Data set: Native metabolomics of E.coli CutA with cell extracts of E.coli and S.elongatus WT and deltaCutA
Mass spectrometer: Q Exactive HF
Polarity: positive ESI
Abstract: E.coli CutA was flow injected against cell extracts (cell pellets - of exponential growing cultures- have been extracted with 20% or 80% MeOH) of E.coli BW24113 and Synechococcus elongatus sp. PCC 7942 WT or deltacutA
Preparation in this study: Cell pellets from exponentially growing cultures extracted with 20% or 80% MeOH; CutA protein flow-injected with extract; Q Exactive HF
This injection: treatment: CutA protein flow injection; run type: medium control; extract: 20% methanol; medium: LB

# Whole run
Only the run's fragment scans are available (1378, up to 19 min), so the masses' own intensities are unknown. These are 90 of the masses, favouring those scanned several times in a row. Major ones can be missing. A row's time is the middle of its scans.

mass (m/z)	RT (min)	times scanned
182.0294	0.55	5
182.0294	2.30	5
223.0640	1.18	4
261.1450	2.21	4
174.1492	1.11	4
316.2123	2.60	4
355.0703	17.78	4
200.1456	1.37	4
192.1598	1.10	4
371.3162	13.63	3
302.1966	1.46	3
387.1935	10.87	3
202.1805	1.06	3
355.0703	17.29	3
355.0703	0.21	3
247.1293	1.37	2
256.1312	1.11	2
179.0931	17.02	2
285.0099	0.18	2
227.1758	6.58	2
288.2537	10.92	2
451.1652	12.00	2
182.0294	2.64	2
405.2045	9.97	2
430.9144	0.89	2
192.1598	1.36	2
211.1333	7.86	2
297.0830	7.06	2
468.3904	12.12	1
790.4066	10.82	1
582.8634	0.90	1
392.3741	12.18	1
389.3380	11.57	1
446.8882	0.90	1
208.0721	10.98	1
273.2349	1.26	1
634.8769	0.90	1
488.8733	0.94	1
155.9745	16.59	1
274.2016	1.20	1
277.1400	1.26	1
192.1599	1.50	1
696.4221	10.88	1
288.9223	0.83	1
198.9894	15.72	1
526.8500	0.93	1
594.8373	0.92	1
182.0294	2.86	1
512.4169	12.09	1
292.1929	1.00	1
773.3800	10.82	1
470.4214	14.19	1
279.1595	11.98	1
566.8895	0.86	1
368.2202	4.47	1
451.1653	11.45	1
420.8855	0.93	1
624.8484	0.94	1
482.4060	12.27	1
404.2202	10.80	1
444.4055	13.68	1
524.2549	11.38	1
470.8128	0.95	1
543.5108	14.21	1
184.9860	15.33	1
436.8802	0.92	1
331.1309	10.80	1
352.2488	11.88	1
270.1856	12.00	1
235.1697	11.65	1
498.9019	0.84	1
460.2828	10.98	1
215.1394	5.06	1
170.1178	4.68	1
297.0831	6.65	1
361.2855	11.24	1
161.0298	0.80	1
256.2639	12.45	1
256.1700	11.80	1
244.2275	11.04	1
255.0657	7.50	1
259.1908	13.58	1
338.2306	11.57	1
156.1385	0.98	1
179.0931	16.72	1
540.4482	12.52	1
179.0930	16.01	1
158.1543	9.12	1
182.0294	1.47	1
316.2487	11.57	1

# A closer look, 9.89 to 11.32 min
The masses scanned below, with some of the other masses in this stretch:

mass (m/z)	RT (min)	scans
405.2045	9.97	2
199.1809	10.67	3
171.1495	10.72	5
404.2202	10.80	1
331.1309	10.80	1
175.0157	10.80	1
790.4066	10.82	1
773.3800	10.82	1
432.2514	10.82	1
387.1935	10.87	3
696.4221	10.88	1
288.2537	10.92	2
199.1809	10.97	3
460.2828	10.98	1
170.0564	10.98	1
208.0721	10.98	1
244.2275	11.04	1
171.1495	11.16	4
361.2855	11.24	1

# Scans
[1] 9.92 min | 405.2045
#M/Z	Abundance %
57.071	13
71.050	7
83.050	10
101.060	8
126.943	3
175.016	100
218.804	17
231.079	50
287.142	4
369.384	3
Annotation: Low-mass fragments fit 101.060 C5H9O2+, 83.050 C5H7O+. Ranked ion formulas (unconfirmed): C19H34O7P+ 0.39; C24H30NaO4+ 0.11. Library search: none.

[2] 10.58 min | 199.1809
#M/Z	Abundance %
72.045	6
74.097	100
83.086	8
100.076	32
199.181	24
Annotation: Ion C11H23N2O+, likely [M+H]+ of C11H22N2O; structure open. Class: Organic carbonic acids and derivatives.
Peak assignments: 72.045: C3H6NO+ loss of C8H17N; 74.097: C4H12N+ loss of C7H11NO; 83.086: C6H11+ loss of C5H12N2O; 100.076: C5H10NO+ loss of C6H13N; 199.181: C11H23N2O+ (precursor)
Possible structures for C11H22N2O [M+H]+ (probability): 3-cyclohexyl-1,1-diethylurea, CCN(CC)C(=O)NC1CCCCC1 0.20; not listed 0.80

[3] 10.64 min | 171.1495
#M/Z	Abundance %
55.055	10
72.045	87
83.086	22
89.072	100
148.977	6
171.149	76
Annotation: Ion C9H19N2O+, likely [M+H]+ of C9H18N2O; structure open.
Peak assignments: 55.055: C4H7+ loss of C5H12N2O; 72.045: C3H6NO+ loss of C6H13N; 83.086: C6H11+ loss of C3H8N2O; 89.072: C3H9N2O+ loss of C6H10; 171.149: C9H19N2O+ (precursor)
Possible structures for C9H18N2O [M+H]+ (probability): 3-Cyclohexyl-1,1-dimethylurea, CN(C)C(=O)NC1CCCCC1 0.28; not listed 0.72

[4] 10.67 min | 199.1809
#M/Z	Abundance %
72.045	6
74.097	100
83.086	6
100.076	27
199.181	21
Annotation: Ion C11H23N2O+, likely [M+H]+ of C11H22N2O; structure open. Class: Organic carbonic acids and derivatives.
Peak assignments: 72.045: C3H6NO+ loss of C8H17N; 74.097: C4H12N+ loss of C7H11NO; 83.086: C6H11+ loss of C5H12N2O; 100.076: C5H10NO+ loss of C6H13N; 199.181: C11H23N2O+ (precursor)
Possible structures for C11H22N2O [M+H]+ (probability): 3-cyclohexyl-1,1-diethylurea, CCN(CC)C(=O)NC1CCCCC1 0.20; not listed 0.80

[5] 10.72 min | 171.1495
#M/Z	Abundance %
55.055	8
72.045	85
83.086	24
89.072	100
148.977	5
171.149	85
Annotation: Ion C9H19N2O+, likely [M+H]+ of C9H18N2O; structure open.
Peak assignments: 55.055: C4H7+ loss of C5H12N2O; 72.045: C3H6NO+ loss of C6H13N; 83.086: C6H11+ loss of C3H8N2O; 89.072: C3H9N2O+ loss of C6H10; 171.149: C9H19N2O+ (precursor)
Possible structures for C9H18N2O [M+H]+ (probability): 3-Cyclohexyl-1,1-dimethylurea, CN(C)C(=O)NC1CCCCC1 0.28; not listed 0.72

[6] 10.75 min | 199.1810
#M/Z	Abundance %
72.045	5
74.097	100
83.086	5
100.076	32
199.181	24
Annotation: Ion C11H23N2O+, likely [M+H]+ of C11H22N2O; structure open.
Peak assignments: 72.045: C3H6NO+ loss of C8H17N; 74.097: C4H12N+ loss of C7H11NO; 83.086: C6H11+ loss of C5H12N2O; 100.076: C5H10NO+ loss of C6H13N; 199.181: C11H23N2O+ (precursor)
Possible structures for C11H22N2O [M+H]+ (probability): 3-cyclohexyl-1,1-diethylurea, CCN(CC)C(=O)NC1CCCCC1 0.20; not listed 0.80

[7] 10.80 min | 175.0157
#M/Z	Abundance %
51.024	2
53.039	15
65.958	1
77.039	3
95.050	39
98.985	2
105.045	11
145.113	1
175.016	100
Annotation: Likely Phenylphosphoric acid, O=P(O)(O)Oc1ccccc1 (C6H7O4P, [M+H]+). Class: Organic phosphoric acids and derivatives.
Peak assignments: 51.024: C4H3+ loss of C2H5O4P; 53.039: C4H5+ loss of C2H3O4P; 77.039: C6H5+ phenyl; 95.050: C6H7O+ loss of HPO3; 98.985: H4O4P+ loss of C6H4; 175.016: C6H8O4P+ (precursor)
Possible structures for C6H7O4P [M+H]+ (probability): Phenylphosphoric acid, O=P(O)(O)Oc1ccccc1 0.81; not listed 0.19

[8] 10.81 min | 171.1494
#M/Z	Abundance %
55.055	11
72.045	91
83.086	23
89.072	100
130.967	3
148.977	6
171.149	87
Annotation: Ion C9H19N2O+, likely [M+H]+ of C9H18N2O; structure open.
Peak assignments: 55.055: C4H7+ loss of C5H12N2O; 72.045: C3H6NO+ loss of C6H13N; 83.086: C6H11+ loss of C3H8N2O; 89.072: C3H9N2O+ loss of C6H10; 171.149: C9H19N2O+ (precursor)
Possible structures for C9H18N2O [M+H]+ (probability): 3-Cyclohexyl-1,1-dimethylurea, CN(C)C(=O)NC1CCCCC1 0.28; not listed 0.72

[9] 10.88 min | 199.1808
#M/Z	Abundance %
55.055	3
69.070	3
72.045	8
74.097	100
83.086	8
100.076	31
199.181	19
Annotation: Ion C11H23N2O+, likely [M+H]+ of C11H22N2O; structure open. Class: Organic carbonic acids and derivatives.
Peak assignments: 72.045: C3H6NO+ loss of C8H17N; 74.097: C4H12N+ loss of C7H11NO; 83.086: C6H11+ loss of C5H12N2O; 100.076: C5H10NO+ loss of C6H13N; 199.181: C11H23N2O+ (precursor)
Possible structures for C11H22N2O [M+H]+ (probability): 3-cyclohexyl-1,1-diethylurea, CCN(CC)C(=O)NC1CCCCC1 0.20; not listed 0.80

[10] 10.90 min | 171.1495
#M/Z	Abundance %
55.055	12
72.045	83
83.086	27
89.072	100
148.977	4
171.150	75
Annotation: Ion C9H19N2O+, likely [M+H]+ of C9H18N2O; structure open.
Peak assignments: 55.055: C4H7+ loss of C5H12N2O; 72.045: C3H6NO+ loss of C6H13N; 83.086: C6H11+ loss of C3H8N2O; 89.072: C3H9N2O+ loss of C6H10; 171.150: C9H19N2O+ (precursor)
Possible structures for C9H18N2O [M+H]+ (probability): 3-Cyclohexyl-1,1-dimethylurea, CN(C)C(=O)NC1CCCCC1 0.28; not listed 0.72

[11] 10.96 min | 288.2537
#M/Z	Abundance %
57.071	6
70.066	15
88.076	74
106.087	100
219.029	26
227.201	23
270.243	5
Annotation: Lauryl diethanolamide, C16H33NO3, [M+H]+, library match (level 2). SMILES CCCCCCCCCCCC(=O)N(CCO)CCO The spectrum does not place double bonds or branches.
Peak assignments: 57.071: C4H9+; 70.066: C4H8N+; 88.076: C4H10NO+; 106.087: C4H12NO2+ loss of C12H22O; 227.201: C14H27O2+ loss of C2H7NO; 270.243: C16H32NO2+ loss of H2O

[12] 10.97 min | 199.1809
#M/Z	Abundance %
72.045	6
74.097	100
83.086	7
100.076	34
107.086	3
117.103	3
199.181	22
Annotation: Ion C11H23N2O+, likely [M+H]+ of C11H22N2O; structure open. Class: Organic carbonic acids and derivatives.
Peak assignments: 72.045: C3H6NO+ loss of C8H17N; 74.097: C4H12N+ loss of C7H11NO; 83.086: C6H11+ loss of C5H12N2O; 100.076: C5H10NO+ loss of C6H13N; 199.181: C11H23N2O+ (precursor)
Possible structures for C11H22N2O [M+H]+ (probability): 3-cyclohexyl-1,1-diethylurea, CCN(CC)C(=O)NC1CCCCC1 0.20; not listed 0.80

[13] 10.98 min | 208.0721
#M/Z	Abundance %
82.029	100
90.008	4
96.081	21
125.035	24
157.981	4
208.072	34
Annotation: Ion C9H10N3O3+, likely [M+H]+ of C9H9N3O3; structure open.
Peak assignments: 82.029: C4H4NO+ loss of C5H6N2O2; 96.081: C6H10N+ loss of C3N2O3; 125.035: C5H5N2O2+ loss of C4H5NO; 208.072: C9H10N3O3+ (precursor)

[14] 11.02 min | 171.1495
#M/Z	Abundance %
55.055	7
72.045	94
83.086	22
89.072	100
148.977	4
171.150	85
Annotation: Ion C9H19N2O+, likely [M+H]+ of C9H18N2O; structure open.
Peak assignments: 55.055: C4H7+ loss of C5H12N2O; 72.045: C3H6NO+ loss of C6H13N; 83.086: C6H11+ loss of C3H8N2O; 89.072: C3H9N2O+ loss of C6H10; 171.150: C9H19N2O+ (precursor)
Possible structures for C9H18N2O [M+H]+ (probability): 3-Cyclohexyl-1,1-dimethylurea, CN(C)C(=O)NC1CCCCC1 0.28; not listed 0.72

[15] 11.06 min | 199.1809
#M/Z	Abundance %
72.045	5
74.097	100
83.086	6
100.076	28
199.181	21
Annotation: Ion C11H23N2O+, likely [M+H]+ of C11H22N2O; structure open. Class: Organic carbonic acids and derivatives.
Peak assignments: 72.045: C3H6NO+ loss of C8H17N; 74.097: C4H12N+ loss of C7H11NO; 83.086: C6H11+ loss of C5H12N2O; 100.076: C5H10NO+ loss of C6H13N; 199.181: C11H23N2O+ (precursor)
Possible structures for C11H22N2O [M+H]+ (probability): 3-cyclohexyl-1,1-diethylurea, CCN(CC)C(=O)NC1CCCCC1 0.20; not listed 0.80

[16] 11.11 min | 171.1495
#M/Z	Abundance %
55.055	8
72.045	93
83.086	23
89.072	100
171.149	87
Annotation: Ion C9H19N2O+, likely [M+H]+ of C9H18N2O; structure open.
Peak assignments: 55.055: C4H7+ loss of C5H12N2O; 72.045: C3H6NO+ loss of C6H13N; 83.086: C6H11+ loss of C3H8N2O; 89.072: C3H9N2O+ loss of C6H10; 171.149: C9H19N2O+ (precursor)
Possible structures for C9H18N2O [M+H]+ (probability): 3-Cyclohexyl-1,1-dimethylurea, CN(C)C(=O)NC1CCCCC1 0.28; not listed 0.72

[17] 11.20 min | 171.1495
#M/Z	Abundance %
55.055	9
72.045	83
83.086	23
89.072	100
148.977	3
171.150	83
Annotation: Ion C9H19N2O+, likely [M+H]+ of C9H18N2O; structure open.
Peak assignments: 55.055: C4H7+ loss of C5H12N2O; 72.045: C3H6NO+ loss of C6H13N; 83.086: C6H11+ loss of C3H8N2O; 89.072: C3H9N2O+ loss of C6H10; 171.150: C9H19N2O+ (precursor)
Possible structures for C9H18N2O [M+H]+ (probability): 3-Cyclohexyl-1,1-dimethylurea, CN(C)C(=O)NC1CCCCC1 0.28; not listed 0.72

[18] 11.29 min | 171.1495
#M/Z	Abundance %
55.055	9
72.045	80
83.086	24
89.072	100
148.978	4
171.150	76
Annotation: Ion C9H19N2O+, likely [M+H]+ of C9H18N2O; structure open.
Peak assignments: 55.055: C4H7+ loss of C5H12N2O; 72.045: C3H6NO+ loss of C6H13N; 83.086: C6H11+ loss of C3H8N2O; 89.072: C3H9N2O+ loss of C6H10; 171.150: C9H19N2O+ (precursor)
Possible structures for C9H18N2O [M+H]+ (probability): 3-Cyclohexyl-1,1-dimethylurea, CN(C)C(=O)NC1CCCCC1 0.28; not listed 0.72

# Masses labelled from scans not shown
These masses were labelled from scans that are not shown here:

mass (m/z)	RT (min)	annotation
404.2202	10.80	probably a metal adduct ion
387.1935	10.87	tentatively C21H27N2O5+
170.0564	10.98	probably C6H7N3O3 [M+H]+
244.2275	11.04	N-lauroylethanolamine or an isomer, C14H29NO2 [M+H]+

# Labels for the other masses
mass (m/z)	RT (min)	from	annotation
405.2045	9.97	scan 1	unassigned
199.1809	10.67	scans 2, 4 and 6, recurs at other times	probably C11H22N2O [M+H]+ (perhaps background, or a peak's tail)
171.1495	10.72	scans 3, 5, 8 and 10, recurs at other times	probably C9H18N2O [M+H]+ (perhaps background, or a peak's tail)
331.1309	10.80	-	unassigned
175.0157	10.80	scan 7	likely Phenylphosphoric acid, C6H7O4P [M+H]+
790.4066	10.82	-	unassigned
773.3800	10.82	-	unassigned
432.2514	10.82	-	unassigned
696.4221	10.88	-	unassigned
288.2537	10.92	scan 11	putatively Lauryl diethanolamide or an isomer, C16H33NO3 [M+H]+, usually a lab contaminant
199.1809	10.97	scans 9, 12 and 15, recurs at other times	probably C11H22N2O [M+H]+ (perhaps background, or a peak's tail)
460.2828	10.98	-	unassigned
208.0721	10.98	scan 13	probably C9H9N3O3 [M+H]+
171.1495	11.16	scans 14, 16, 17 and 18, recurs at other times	probably C9H18N2O [M+H]+ (perhaps background, or a peak's tail)
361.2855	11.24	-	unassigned